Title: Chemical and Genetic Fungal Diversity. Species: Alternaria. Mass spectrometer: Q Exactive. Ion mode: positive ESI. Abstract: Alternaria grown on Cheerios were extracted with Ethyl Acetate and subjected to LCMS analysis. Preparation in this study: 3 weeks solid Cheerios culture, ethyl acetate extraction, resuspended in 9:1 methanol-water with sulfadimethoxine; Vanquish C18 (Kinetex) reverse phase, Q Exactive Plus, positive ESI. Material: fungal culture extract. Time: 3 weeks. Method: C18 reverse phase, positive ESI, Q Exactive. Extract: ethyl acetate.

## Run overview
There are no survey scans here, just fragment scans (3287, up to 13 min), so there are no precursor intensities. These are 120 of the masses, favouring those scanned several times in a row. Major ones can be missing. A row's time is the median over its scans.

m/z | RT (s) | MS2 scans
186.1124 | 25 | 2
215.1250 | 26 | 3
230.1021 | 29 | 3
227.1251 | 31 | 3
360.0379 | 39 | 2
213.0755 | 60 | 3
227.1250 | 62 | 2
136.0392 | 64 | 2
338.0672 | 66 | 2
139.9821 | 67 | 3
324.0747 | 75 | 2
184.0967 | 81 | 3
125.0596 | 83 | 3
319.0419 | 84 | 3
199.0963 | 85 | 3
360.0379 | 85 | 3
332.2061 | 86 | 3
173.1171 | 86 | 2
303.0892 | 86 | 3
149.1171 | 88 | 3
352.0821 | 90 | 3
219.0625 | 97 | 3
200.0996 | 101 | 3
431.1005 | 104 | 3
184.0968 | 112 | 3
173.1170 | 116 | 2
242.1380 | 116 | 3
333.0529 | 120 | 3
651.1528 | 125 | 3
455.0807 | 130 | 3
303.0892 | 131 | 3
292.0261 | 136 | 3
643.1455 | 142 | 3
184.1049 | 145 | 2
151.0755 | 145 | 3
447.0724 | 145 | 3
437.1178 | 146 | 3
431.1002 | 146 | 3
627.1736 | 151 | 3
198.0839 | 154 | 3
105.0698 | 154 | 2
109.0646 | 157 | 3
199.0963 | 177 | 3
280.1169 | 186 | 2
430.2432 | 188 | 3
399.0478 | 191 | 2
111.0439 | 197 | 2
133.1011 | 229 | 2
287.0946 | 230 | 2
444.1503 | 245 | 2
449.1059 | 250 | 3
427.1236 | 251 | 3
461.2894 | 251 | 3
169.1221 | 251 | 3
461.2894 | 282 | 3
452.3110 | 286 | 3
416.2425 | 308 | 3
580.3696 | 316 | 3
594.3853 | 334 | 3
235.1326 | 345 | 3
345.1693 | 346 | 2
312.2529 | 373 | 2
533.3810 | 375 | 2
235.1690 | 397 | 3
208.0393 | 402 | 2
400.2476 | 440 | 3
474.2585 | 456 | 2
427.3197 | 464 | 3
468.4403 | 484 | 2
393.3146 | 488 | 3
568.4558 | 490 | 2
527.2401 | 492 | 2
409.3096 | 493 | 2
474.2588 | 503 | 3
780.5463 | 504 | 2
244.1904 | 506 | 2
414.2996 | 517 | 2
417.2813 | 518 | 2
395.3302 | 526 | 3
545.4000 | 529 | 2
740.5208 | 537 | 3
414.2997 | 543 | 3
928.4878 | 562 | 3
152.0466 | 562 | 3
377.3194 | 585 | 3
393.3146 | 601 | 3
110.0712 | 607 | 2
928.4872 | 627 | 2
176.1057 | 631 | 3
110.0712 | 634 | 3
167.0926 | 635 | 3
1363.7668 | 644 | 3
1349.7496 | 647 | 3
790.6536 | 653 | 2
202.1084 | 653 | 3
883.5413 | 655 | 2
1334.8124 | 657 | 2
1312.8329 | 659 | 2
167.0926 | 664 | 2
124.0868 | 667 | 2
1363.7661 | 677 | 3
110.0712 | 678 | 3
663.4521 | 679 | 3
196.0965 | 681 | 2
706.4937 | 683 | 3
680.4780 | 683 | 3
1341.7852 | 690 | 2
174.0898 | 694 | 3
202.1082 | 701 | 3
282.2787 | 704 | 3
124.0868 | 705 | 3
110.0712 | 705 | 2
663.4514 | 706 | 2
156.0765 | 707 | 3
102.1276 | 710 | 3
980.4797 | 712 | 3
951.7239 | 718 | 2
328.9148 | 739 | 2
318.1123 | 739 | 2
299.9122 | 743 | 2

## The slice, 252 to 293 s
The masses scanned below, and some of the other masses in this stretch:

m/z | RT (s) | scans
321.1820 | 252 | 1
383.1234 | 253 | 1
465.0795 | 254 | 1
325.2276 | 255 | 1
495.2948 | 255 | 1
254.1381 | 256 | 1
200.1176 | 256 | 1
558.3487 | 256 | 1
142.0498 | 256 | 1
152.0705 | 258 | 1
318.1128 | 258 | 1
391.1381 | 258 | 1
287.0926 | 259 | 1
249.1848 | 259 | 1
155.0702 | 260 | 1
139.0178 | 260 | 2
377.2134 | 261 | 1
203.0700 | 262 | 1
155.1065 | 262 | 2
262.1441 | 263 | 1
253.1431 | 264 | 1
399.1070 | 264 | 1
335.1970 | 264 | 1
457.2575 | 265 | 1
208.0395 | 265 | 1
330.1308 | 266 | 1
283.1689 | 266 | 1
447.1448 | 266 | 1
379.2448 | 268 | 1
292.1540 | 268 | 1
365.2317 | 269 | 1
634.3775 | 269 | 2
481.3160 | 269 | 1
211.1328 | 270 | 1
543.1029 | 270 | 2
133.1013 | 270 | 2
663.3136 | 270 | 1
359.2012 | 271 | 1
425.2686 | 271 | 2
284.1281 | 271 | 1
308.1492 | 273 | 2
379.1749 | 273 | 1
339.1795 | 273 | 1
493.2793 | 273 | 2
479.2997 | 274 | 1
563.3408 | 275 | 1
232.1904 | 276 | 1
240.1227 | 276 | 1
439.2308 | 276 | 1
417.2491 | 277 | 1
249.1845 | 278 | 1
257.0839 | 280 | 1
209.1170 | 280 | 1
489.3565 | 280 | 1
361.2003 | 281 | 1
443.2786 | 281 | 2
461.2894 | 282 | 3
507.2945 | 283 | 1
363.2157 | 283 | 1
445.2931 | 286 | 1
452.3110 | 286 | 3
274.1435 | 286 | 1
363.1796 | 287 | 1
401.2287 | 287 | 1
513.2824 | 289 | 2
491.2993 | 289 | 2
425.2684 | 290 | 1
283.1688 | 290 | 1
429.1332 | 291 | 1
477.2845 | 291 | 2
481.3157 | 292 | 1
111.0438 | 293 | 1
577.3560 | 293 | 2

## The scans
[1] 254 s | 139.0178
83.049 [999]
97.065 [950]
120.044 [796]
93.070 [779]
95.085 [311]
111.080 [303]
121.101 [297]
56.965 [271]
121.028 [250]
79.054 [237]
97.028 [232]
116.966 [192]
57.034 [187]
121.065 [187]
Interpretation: Probably not a sample metabolite as such: calcium adduct ion, CaC4H7N2O+. This scan alone may not settle the call. (p = 0.77)

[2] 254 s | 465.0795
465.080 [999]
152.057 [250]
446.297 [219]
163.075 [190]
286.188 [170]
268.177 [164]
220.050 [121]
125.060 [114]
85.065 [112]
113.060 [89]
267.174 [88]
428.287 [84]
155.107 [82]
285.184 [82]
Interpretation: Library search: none. No confident formula. By mass alone: 155.107 C9H15O2+, 125.060 C7H9O2+, 113.060 C6H9O2+, 85.065 C5H9O+.

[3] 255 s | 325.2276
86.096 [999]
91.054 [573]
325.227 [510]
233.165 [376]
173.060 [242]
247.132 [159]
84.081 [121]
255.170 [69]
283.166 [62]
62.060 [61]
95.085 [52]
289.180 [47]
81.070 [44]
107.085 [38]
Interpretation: [M]+ of C21H29N2O, probably Denatonium, CC[N+](CC)(CC(=O)Nc1c(C)cccc1C)Cc1ccccc1. (p = 0.84). Class: Carboxylic acids and derivatives.
Ranked candidates for C21H29N2O [M]+: 84% Denatonium, CC[N+](CC)(CC(=O)Nc1c(C)cccc1C)Cc1ccccc1; 16% other
Peak formulas, by exact mass: 325.227 = C21H29N2O+ precursor; 233.165 = C14H21N2O+ (loss of C7H8); 95.085 = C7H11+; 91.054 = C7H7+ benzyl/tropylium; 86.096 = C5H12N+; 84.081 = C5H10N+; 81.070 = C6H9+; 62.060 = C2H8NO+

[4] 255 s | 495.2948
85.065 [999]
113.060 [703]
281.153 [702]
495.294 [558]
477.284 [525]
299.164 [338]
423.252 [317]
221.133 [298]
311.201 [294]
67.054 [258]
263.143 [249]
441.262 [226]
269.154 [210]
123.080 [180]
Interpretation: Ion C27H43O8+, likely [M+H]+ of C27H42O8; structure open. (p = 0.93).
Peak formulas, by exact mass: 495.294 = C27H43O8+ precursor; 477.284 = C27H41O7+ (loss of H2O); 441.262 = C27H37O5+ (loss of 3 H2O); 423.252 = C27H35O4+; 269.154 = C18H21O2+; 263.143 = C19H19O+; 221.133 = C17H17+; 123.080 = C8H11O+; 113.060 = C6H9O2+; 85.065 = C5H9O+; 67.054 = C5H7+

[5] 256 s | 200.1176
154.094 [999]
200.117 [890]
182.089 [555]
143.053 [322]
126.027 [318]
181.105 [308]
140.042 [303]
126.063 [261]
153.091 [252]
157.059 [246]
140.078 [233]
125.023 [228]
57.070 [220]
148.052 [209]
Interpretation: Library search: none. No confident formula. By mass alone: 57.070 C4H9+.

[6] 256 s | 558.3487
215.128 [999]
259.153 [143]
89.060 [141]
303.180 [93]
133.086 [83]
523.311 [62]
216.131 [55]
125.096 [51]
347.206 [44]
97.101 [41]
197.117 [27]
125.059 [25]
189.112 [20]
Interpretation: Ion C25H52NO12+, likely [M+NH4]+ of C25H48O12; structure open. (p = 1.00).
Ranked candidates for C25H48O12 [M+NH4]+: 13% O=C(O)CCCCCCCC(=O)OCCOCCOCCOCCOCCOCCOCCOCCO (in silico); 9% O=C(CCCCCCCC(=O)OCCOCCOCCOCCO)OCCOCCOCCOCCO (in silico); 78% other
Peak formulas, by exact mass: 523.311 = C25H47O11+ (loss of H2O + NH3); 303.180 = C15H27O6+; 259.153 = C13H23O5+; 215.128 = C11H19O4+; 133.086 = C6H13O3+; 125.096 = C8H13O+; 97.101 = C7H13+; 89.060 = C4H9O2+

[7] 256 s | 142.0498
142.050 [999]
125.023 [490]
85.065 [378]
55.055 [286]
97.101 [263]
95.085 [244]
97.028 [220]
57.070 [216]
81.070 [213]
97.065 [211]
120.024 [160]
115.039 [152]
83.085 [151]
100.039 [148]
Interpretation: Tentative composition C6H8NO3+.

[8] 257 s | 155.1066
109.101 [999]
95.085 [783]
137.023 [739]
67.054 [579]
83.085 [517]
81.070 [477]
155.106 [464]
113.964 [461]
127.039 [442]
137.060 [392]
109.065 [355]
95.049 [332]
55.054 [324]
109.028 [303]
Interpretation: Ion C9H15O2+, likely [M+H]+ of C9H14O2; structure open. (p = 0.79).
Peak formulas, by exact mass: 155.106 = C9H15O2+ precursor; 109.101 = C8H13+ (loss of CH2O2); 109.065 = C7H9O+ (loss of C2H6O); 95.085 = C7H11+ (loss of C2H4O2); 95.049 = C6H7O+ (loss of C3H8O); 83.085 = C6H11+ (loss of C3H4O2); 81.070 = C6H9+ (loss of C3H6O2); 67.054 = C5H7+ (loss of C4H8O2); 55.054 = C4H7+

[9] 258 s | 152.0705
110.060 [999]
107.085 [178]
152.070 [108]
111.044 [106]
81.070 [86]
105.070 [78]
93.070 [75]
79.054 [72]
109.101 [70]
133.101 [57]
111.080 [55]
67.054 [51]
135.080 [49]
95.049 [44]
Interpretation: Ion C8H10NO2+, likely [M+H]+ of C8H9NO2; structure open. (p = 0.90).
Ranked candidates for C8H9NO2 [M+H]+: 26% Acetaminophen, CC(=O)Nc1ccc(O)cc1; 7% 3-Acetamidophenol, CC(=O)Nc1cccc(O)c1; 67% other
Peak formulas, by exact mass: 152.070 = C8H10NO2+ precursor; 111.044 = C6H7O2+ (loss of C2H3N); 110.060 = C6H8NO+ (loss of C2H2O); 95.049 = C6H7O+ (loss of C2H3NO); 93.070 = C7H9+ (loss of CHNO2); 81.070 = C6H9+ (loss of C2HNO2); 79.054 = C6H7+ (loss of C2H3NO2); 67.054 = C5H7+ (loss of C3H3NO2)

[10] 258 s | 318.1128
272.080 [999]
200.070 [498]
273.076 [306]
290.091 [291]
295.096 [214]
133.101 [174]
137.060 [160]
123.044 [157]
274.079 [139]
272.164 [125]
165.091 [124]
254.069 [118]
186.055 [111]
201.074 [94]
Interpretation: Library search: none. No confident formula. By mass alone: 165.091 C10H13O2+, 137.060 C8H9O2+, 133.101 C10H13+, 123.044 C7H7O2+.

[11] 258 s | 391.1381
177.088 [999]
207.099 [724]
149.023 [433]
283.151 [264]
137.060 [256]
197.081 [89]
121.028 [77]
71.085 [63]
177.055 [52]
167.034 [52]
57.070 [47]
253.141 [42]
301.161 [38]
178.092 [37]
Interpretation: The ion is C20H23O8+. This scan alone may not settle the call. Some main peaks are unassigned, so the spectrum may be mixed.

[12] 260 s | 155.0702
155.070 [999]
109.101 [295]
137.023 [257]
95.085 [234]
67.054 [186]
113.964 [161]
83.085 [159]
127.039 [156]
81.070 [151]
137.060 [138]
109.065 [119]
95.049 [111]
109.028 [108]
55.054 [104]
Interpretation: The ion is C8H11O3+. (p = 0.99).
Peak formulas, by exact mass: 155.070 = C8H11O3+ precursor; 137.060 = C8H9O2+ (loss of H2O); 127.039 = C6H7O3+ (loss of C2H4); 109.065 = C7H9O+ (loss of CH2O2); 109.028 = C6H5O2+ (loss of C2H6O); 95.049 = C6H7O+ (loss of C2H4O2); 83.085 = C6H11+ (loss of C2O3); 81.070 = C6H9+ (loss of C2H2O3); 67.054 = C5H7+ (loss of C3H4O3); 55.054 = C4H7+

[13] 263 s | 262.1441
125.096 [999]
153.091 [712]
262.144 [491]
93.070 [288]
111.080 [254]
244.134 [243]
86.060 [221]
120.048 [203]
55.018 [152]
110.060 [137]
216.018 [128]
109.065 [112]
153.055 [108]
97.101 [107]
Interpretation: The ion is C15H20NO3+. (p = 1.00).
Peak formulas, by exact mass: 262.144 = C15H20NO3+ precursor; 153.091 = C9H13O2+; 153.055 = C8H9O3+; 125.096 = C8H13O+; 111.080 = C7H11O+; 110.060 = C6H8NO+; 109.065 = C7H9O+; 97.101 = C7H13+; 93.070 = C7H9+; 86.060 = C4H8NO+; 55.018 = C3H3O+

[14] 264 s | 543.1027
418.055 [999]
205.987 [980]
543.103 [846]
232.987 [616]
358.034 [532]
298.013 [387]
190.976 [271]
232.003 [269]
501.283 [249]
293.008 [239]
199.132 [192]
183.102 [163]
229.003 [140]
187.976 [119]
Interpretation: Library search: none. No confident formula.

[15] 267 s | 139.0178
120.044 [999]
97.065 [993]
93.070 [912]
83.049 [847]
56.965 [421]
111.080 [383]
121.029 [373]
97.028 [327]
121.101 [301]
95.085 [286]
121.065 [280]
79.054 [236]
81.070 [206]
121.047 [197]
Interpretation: Probably not a sample metabolite as such: calcium adduct ion, CaC4H7N2O+. This scan alone may not settle the call. (p = 0.77)

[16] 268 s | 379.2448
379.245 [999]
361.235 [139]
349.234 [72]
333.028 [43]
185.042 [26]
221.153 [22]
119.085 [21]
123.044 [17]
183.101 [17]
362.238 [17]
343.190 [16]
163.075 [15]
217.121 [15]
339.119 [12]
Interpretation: Ion C20H36NaO5+, likely [M+Na]+ of C20H36O5; structure open. (p = 0.97).
Peak formulas, by exact mass: 379.245 = C20H36NaO5+ precursor; 361.235 = C20H34NaO4+ (loss of H2O); 349.234 = C19H34NaO4+ (loss of CH2O); 221.153 = C14H21O2+; 217.121 = C12H18NaO2+; 185.042 = C6H10NaO5+; 183.101 = C10H15O3+; 163.075 = C10H11O2+; 123.044 = C7H7O2+; 119.085 = C9H11+

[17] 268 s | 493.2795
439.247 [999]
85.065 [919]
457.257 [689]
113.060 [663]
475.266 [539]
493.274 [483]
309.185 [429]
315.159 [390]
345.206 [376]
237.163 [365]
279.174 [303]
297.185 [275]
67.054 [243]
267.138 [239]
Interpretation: Ion C27H41O8+, likely [M+H]+ of C27H40O8; structure open. (p = 0.84). Class: Steroids and steroid derivatives.
Peak formulas, by exact mass: 493.274 = C27H41O8+ precursor; 457.257 = C27H37O6+ (loss of 2 H2O); 439.247 = C27H35O5+ (loss of 3 H2O); 345.206 = C21H29O4+; 315.159 = C19H23O4+; 297.185 = C20H25O2+; 267.138 = C18H19O2+; 237.163 = C18H21+; 113.060 = C6H9O2+; 85.065 = C5H9O+; 67.054 = C5H7+

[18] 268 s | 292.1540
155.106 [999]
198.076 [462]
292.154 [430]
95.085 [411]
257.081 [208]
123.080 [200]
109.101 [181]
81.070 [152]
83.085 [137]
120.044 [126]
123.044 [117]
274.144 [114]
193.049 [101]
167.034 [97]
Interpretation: Ion C16H22NO4+, likely [M+H]+ of C16H21NO4; structure open. (p = 0.80).
Peak formulas, by exact mass: 292.154 = C16H22NO4+ precursor; 274.144 = C16H20NO3+ (loss of H2O); 198.076 = C9H12NO4+ (loss of C7H10); 193.049 = C10H9O4+ (loss of C6H13N); 167.034 = C8H7O4+; 155.106 = C9H15O2+; 123.080 = C8H11O+; 123.044 = C7H7O2+; 120.044 = C7H6NO+; 109.101 = C8H13+; 95.085 = C7H11+; 83.085 = C6H11+; 81.070 = C6H9+

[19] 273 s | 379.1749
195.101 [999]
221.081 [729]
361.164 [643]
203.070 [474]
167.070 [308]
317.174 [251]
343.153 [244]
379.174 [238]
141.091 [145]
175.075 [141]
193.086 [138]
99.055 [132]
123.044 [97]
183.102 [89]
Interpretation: Ion C20H27O7+, likely [M+H]+ of C20H26O7; structure open. (p = 0.99).
Peak formulas, by exact mass: 379.174 = C20H27O7+ precursor; 361.164 = C20H25O6+ (loss of H2O); 343.153 = C20H23O5+ (loss of 2 H2O); 317.174 = C19H25O4+ (loss of CH2O3); 221.081 = C12H13O4+; 203.070 = C12H11O3+; 195.101 = C11H15O3+; 193.086 = C11H13O3+; 183.102 = C10H15O3+; 175.075 = C11H11O2+; 167.070 = C9H11O3+; 141.091 = C8H13O2+; 123.044 = C7H7O2+

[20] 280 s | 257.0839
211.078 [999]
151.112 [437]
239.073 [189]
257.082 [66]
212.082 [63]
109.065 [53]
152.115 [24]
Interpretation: Ion C12H17O4S+, likely [M+H]+ of C12H16O4S; structure open. (p = 0.94).
Peak formulas, by exact mass: 257.082 = C12H17O4S+ precursor; 239.073 = C12H15O3S+ (loss of H2O); 211.078 = C11H15O2S+ (loss of CH2O2); 151.112 = C10H15O+; 109.065 = C7H9O+

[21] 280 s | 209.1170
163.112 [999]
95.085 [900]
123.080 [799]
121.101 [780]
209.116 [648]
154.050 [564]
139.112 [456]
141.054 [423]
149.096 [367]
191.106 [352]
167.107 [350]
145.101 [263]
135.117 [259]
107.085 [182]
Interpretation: The ion is C12H17O3+. (p = 1.00).
Peak formulas, by exact mass: 209.116 = C12H17O3+ precursor; 191.106 = C12H15O2+ (loss of H2O); 167.107 = C10H15O2+ (loss of C2H2O); 163.112 = C11H15O+ (loss of CH2O2); 149.096 = C10H13O+ (loss of C2H4O2); 145.101 = C11H13+ (loss of CH2O2 + H2O); 141.054 = C7H9O3+ (loss of C5H8); 139.112 = C9H15O+ (loss of C3H2O2); 135.117 = C10H15+ (loss of C2H2O3); 123.080 = C8H11O+ (loss of C4H6O2); 121.101 = C9H13+ (loss of C3H4O3); 107.085 = C8H11+; 95.085 = C7H11+

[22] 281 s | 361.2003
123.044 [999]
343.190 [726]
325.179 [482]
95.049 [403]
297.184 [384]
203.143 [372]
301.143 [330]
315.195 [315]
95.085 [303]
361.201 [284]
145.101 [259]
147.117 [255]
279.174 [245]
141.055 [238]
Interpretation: The ion is C21H29O5+. (p = 1.00). Class: Prenol lipids.
Peak formulas, by exact mass: 361.201 = C21H29O5+ precursor; 343.190 = C21H27O4+ (loss of H2O); 325.179 = C21H25O3+ (loss of 2 H2O); 315.195 = C20H27O3+ (loss of CH2O2); 301.143 = C18H21O4+ (loss of C3H8O); 297.184 = C20H25O2+ (loss of CH2O2 + H2O); 279.174 = C20H23O+; 203.143 = C14H19O+; 147.117 = C11H15+; 145.101 = C11H13+; 141.055 = C7H9O3+; 123.044 = C7H7O2+; 95.085 = C7H11+; 95.049 = C6H7O+

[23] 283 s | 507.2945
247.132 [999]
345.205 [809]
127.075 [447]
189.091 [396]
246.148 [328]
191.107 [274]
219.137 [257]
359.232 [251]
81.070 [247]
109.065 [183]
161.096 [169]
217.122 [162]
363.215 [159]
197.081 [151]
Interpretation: The ion is C28H43O8+. (p = 0.94).
Peak formulas, by exact mass: 363.215 = C21H31O5+; 345.205 = C21H29O4+; 247.132 = C15H19O3+; 219.137 = C14H19O2+; 217.122 = C14H17O2+; 197.081 = C10H13O4+; 191.107 = C12H15O2+; 189.091 = C12H13O2+; 161.096 = C11H13O+; 127.075 = C7H11O2+; 109.065 = C7H9O+; 81.070 = C6H9+

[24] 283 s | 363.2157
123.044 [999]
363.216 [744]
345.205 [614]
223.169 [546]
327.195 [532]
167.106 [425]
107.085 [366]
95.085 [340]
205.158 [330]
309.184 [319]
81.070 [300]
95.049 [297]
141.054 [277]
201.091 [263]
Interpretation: The ion is C21H31O5+. (p = 1.00). Class: Prenol lipids.
Peak formulas, by exact mass: 363.216 = C21H31O5+ precursor; 345.205 = C21H29O4+ (loss of H2O); 327.195 = C21H27O3+ (loss of 2 H2O); 309.184 = C21H25O2+ (loss of 3 H2O); 223.169 = C14H23O2+; 205.158 = C14H21O+; 201.091 = C13H13O2+; 167.106 = C10H15O2+; 141.054 = C7H9O3+; 123.044 = C7H7O2+; 107.085 = C8H11+; 95.085 = C7H11+; 95.049 = C6H7O+; 81.070 = C6H9+

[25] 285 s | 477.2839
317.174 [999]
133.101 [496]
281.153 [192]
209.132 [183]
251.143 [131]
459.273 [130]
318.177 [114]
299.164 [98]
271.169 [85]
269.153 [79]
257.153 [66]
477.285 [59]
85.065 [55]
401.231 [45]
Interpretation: Ion C27H41O7+, likely [M+H]+ of C27H40O7; structure open. (p = 0.92).
Peak formulas, by exact mass: 477.285 = C27H41O7+ precursor; 459.273 = C27H39O6+ (loss of H2O); 401.231 = C24H33O5+ (loss of C3H8O2); 317.174 = C19H25O4+; 299.164 = C19H23O3+; 271.169 = C18H23O2+; 269.153 = C18H21O2+; 257.153 = C17H21O2+; 251.143 = C18H19O+; 209.132 = C16H17+; 133.101 = C10H13+; 85.065 = C5H9O+

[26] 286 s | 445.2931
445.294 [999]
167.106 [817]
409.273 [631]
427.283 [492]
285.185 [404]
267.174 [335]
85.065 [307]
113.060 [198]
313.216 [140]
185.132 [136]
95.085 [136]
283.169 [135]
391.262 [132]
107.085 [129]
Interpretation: The ion is C27H41O5+. (p = 0.98).
Peak formulas, by exact mass: 445.294 = C27H41O5+ precursor; 427.283 = C27H39O4+ (loss of H2O); 409.273 = C27H37O3+ (loss of 2 H2O); 391.262 = C27H35O2+ (loss of 3 H2O); 313.216 = C21H29O2+; 285.185 = C19H25O2+; 283.169 = C19H23O2+; 267.174 = C19H23O+; 185.132 = C14H17+; 167.106 = C10H15O2+; 113.060 = C6H9O2+; 107.085 = C8H11+; 95.085 = C7H11+; 85.065 = C5H9O+

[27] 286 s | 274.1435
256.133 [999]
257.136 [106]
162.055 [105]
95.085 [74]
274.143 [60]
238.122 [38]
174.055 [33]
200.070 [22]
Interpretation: Ion C16H20NO3+, likely [M+H]+ of C16H19NO3; structure open. (p = 0.78).
Peak formulas, by exact mass: 274.143 = C16H20NO3+ precursor; 256.133 = C16H18NO2+ (loss of H2O); 162.055 = C9H8NO2+; 95.085 = C7H11+

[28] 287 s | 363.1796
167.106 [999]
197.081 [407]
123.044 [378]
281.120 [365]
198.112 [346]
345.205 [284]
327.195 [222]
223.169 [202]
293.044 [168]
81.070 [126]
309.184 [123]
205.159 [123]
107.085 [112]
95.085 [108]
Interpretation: The ion is C20H27O6+. (p = 0.95).
Peak formulas, by exact mass: 223.169 = C14H23O2+; 205.159 = C14H21O+; 197.081 = C10H13O4+; 167.106 = C10H15O2+; 123.044 = C7H7O2+; 107.085 = C8H11+; 95.085 = C7H11+; 81.070 = C6H9+

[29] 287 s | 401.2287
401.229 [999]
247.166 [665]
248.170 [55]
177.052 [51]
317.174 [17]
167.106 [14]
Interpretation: Ion C22H34NaO5+, likely [M+Na]+ of C22H34O5; structure open. (p = 1.00). Class: Prenol lipids.
Ranked candidates for C22H34O5 [M+Na]+: 9% Tricycloalternarene 7b, COC1CCC2=C(CC3C(C(C)CCC(O)C(C)(C)O)=CCC3(C)O2)C1=O; 7% Tricycloalternarene 7a, COC1CCC(=O)C2=C1OC1(C)CC=C(C(C)CCC(O)C(C)(C)O)C1C2; 84% other
Peak formulas, by exact mass: 401.229 = C22H34NaO5+ precursor; 247.166 = C14H24NaO2+; 177.052 = C8H10NaO3+

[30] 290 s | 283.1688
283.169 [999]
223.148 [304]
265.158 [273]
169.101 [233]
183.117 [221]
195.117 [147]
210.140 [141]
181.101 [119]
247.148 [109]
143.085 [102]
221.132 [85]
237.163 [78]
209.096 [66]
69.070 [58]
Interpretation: The ion is C19H23O2+. (p = 0.99).
Peak formulas, by exact mass: 283.169 = C19H23O2+ precursor; 265.158 = C19H21O+ (loss of H2O); 247.148 = C19H19+ (loss of 2 H2O); 237.163 = C18H21+ (loss of CH2O2); 223.148 = C17H19+ (loss of C2H4O2); 221.132 = C17H17+ (loss of C2H6O2); 210.140 = C16H18+•; 209.096 = C15H13O+ (loss of C4H10O); 195.117 = C15H15+ (loss of C4H8O2); 183.117 = C14H15+; 181.101 = C14H13+; 169.101 = C13H13+; 143.085 = C11H11+; 69.070 = C5H9+

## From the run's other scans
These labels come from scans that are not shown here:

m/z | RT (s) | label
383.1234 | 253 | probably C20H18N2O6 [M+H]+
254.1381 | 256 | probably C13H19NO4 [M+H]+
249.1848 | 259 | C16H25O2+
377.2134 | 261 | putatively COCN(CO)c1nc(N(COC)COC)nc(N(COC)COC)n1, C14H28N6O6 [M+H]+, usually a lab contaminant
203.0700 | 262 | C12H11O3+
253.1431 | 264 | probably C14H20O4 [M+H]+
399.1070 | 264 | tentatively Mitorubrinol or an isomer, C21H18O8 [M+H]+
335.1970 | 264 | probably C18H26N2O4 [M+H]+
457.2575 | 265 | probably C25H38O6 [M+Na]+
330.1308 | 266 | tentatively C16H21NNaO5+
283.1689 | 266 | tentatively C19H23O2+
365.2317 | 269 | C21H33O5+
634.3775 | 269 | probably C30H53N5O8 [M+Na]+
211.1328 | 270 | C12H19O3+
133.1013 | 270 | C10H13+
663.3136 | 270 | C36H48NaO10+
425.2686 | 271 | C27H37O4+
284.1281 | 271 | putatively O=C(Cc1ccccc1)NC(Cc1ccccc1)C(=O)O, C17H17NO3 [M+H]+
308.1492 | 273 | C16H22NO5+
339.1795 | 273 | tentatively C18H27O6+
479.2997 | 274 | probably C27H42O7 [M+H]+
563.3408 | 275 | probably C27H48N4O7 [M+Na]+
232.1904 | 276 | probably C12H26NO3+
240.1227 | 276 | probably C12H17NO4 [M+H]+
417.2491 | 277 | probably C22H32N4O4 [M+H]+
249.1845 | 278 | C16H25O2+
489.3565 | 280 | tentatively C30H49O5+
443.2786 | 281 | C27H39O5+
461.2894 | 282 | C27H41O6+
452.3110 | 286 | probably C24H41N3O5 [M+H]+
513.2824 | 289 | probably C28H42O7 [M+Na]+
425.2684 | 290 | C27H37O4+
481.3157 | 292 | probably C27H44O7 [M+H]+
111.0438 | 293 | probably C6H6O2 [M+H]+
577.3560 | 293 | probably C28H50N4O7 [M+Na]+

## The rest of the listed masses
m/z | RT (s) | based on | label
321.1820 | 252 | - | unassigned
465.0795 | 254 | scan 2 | unassigned
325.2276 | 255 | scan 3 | likely Denatonium, C21H29N2O [M]+, usually a lab contaminant
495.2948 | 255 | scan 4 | probably C27H42O8 [M+H]+
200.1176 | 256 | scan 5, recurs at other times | unassigned (perhaps background, or a peak's tail)
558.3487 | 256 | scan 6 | probably C25H48O12 [M+NH4]+
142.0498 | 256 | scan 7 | tentatively C6H8NO3+
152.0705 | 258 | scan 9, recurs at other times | probably C8H9NO2 [M+H]+ (perhaps background, or a peak's tail)
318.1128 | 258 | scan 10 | unassigned
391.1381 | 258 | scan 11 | probably C20H23O8+ (the spectrum may be mixed)
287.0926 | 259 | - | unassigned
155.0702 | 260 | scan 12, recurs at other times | C8H11O3+ (perhaps background, or a peak's tail)
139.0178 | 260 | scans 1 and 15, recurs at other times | probably a calcium adduct ion (perhaps background, or a peak's tail)
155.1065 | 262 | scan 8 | probably C9H14O2 [M+H]+
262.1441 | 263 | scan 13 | C15H20NO3+
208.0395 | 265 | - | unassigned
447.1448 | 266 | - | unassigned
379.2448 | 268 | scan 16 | probably C20H36O5 [M+Na]+
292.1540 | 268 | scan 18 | probably C16H21NO4 [M+H]+
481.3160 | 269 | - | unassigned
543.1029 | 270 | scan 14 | unassigned
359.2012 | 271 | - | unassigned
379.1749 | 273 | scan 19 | probably C20H26O7 [M+H]+
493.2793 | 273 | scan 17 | probably C27H40O8 [M+H]+
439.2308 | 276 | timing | probably [M+Na]+ of the molecule that gives 417.2491 (C22H32N4O4)
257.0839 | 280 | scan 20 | probably C12H16O4S [M+H]+
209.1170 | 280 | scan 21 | C12H17O3+
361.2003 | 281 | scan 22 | C21H29O5+
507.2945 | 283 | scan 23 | C28H43O8+
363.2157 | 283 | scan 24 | C21H31O5+
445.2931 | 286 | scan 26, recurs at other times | C27H41O5+ (perhaps background, or a peak's tail)
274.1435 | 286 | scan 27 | probably C16H19NO3 [M+H]+
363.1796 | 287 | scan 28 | C20H27O6+
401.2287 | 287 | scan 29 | probably C22H34O5 [M+Na]+
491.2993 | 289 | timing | probably [M+H]+ of the molecule that gives 513.2824 (C28H42O7)
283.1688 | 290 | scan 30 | C19H23O2+
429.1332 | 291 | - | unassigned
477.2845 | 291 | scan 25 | probably C27H40O7 [M+H]+

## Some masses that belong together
- At 277 s, 2 masses probably come from one molecule, C22H32N4O4: 417.2491 [M+H]+ and 439.2308 [M+Na]+.
- At 289 s, 2 masses probably come from one molecule, C28H42O7: 513.2824 [M+Na]+ and 491.2993 [M+H]+.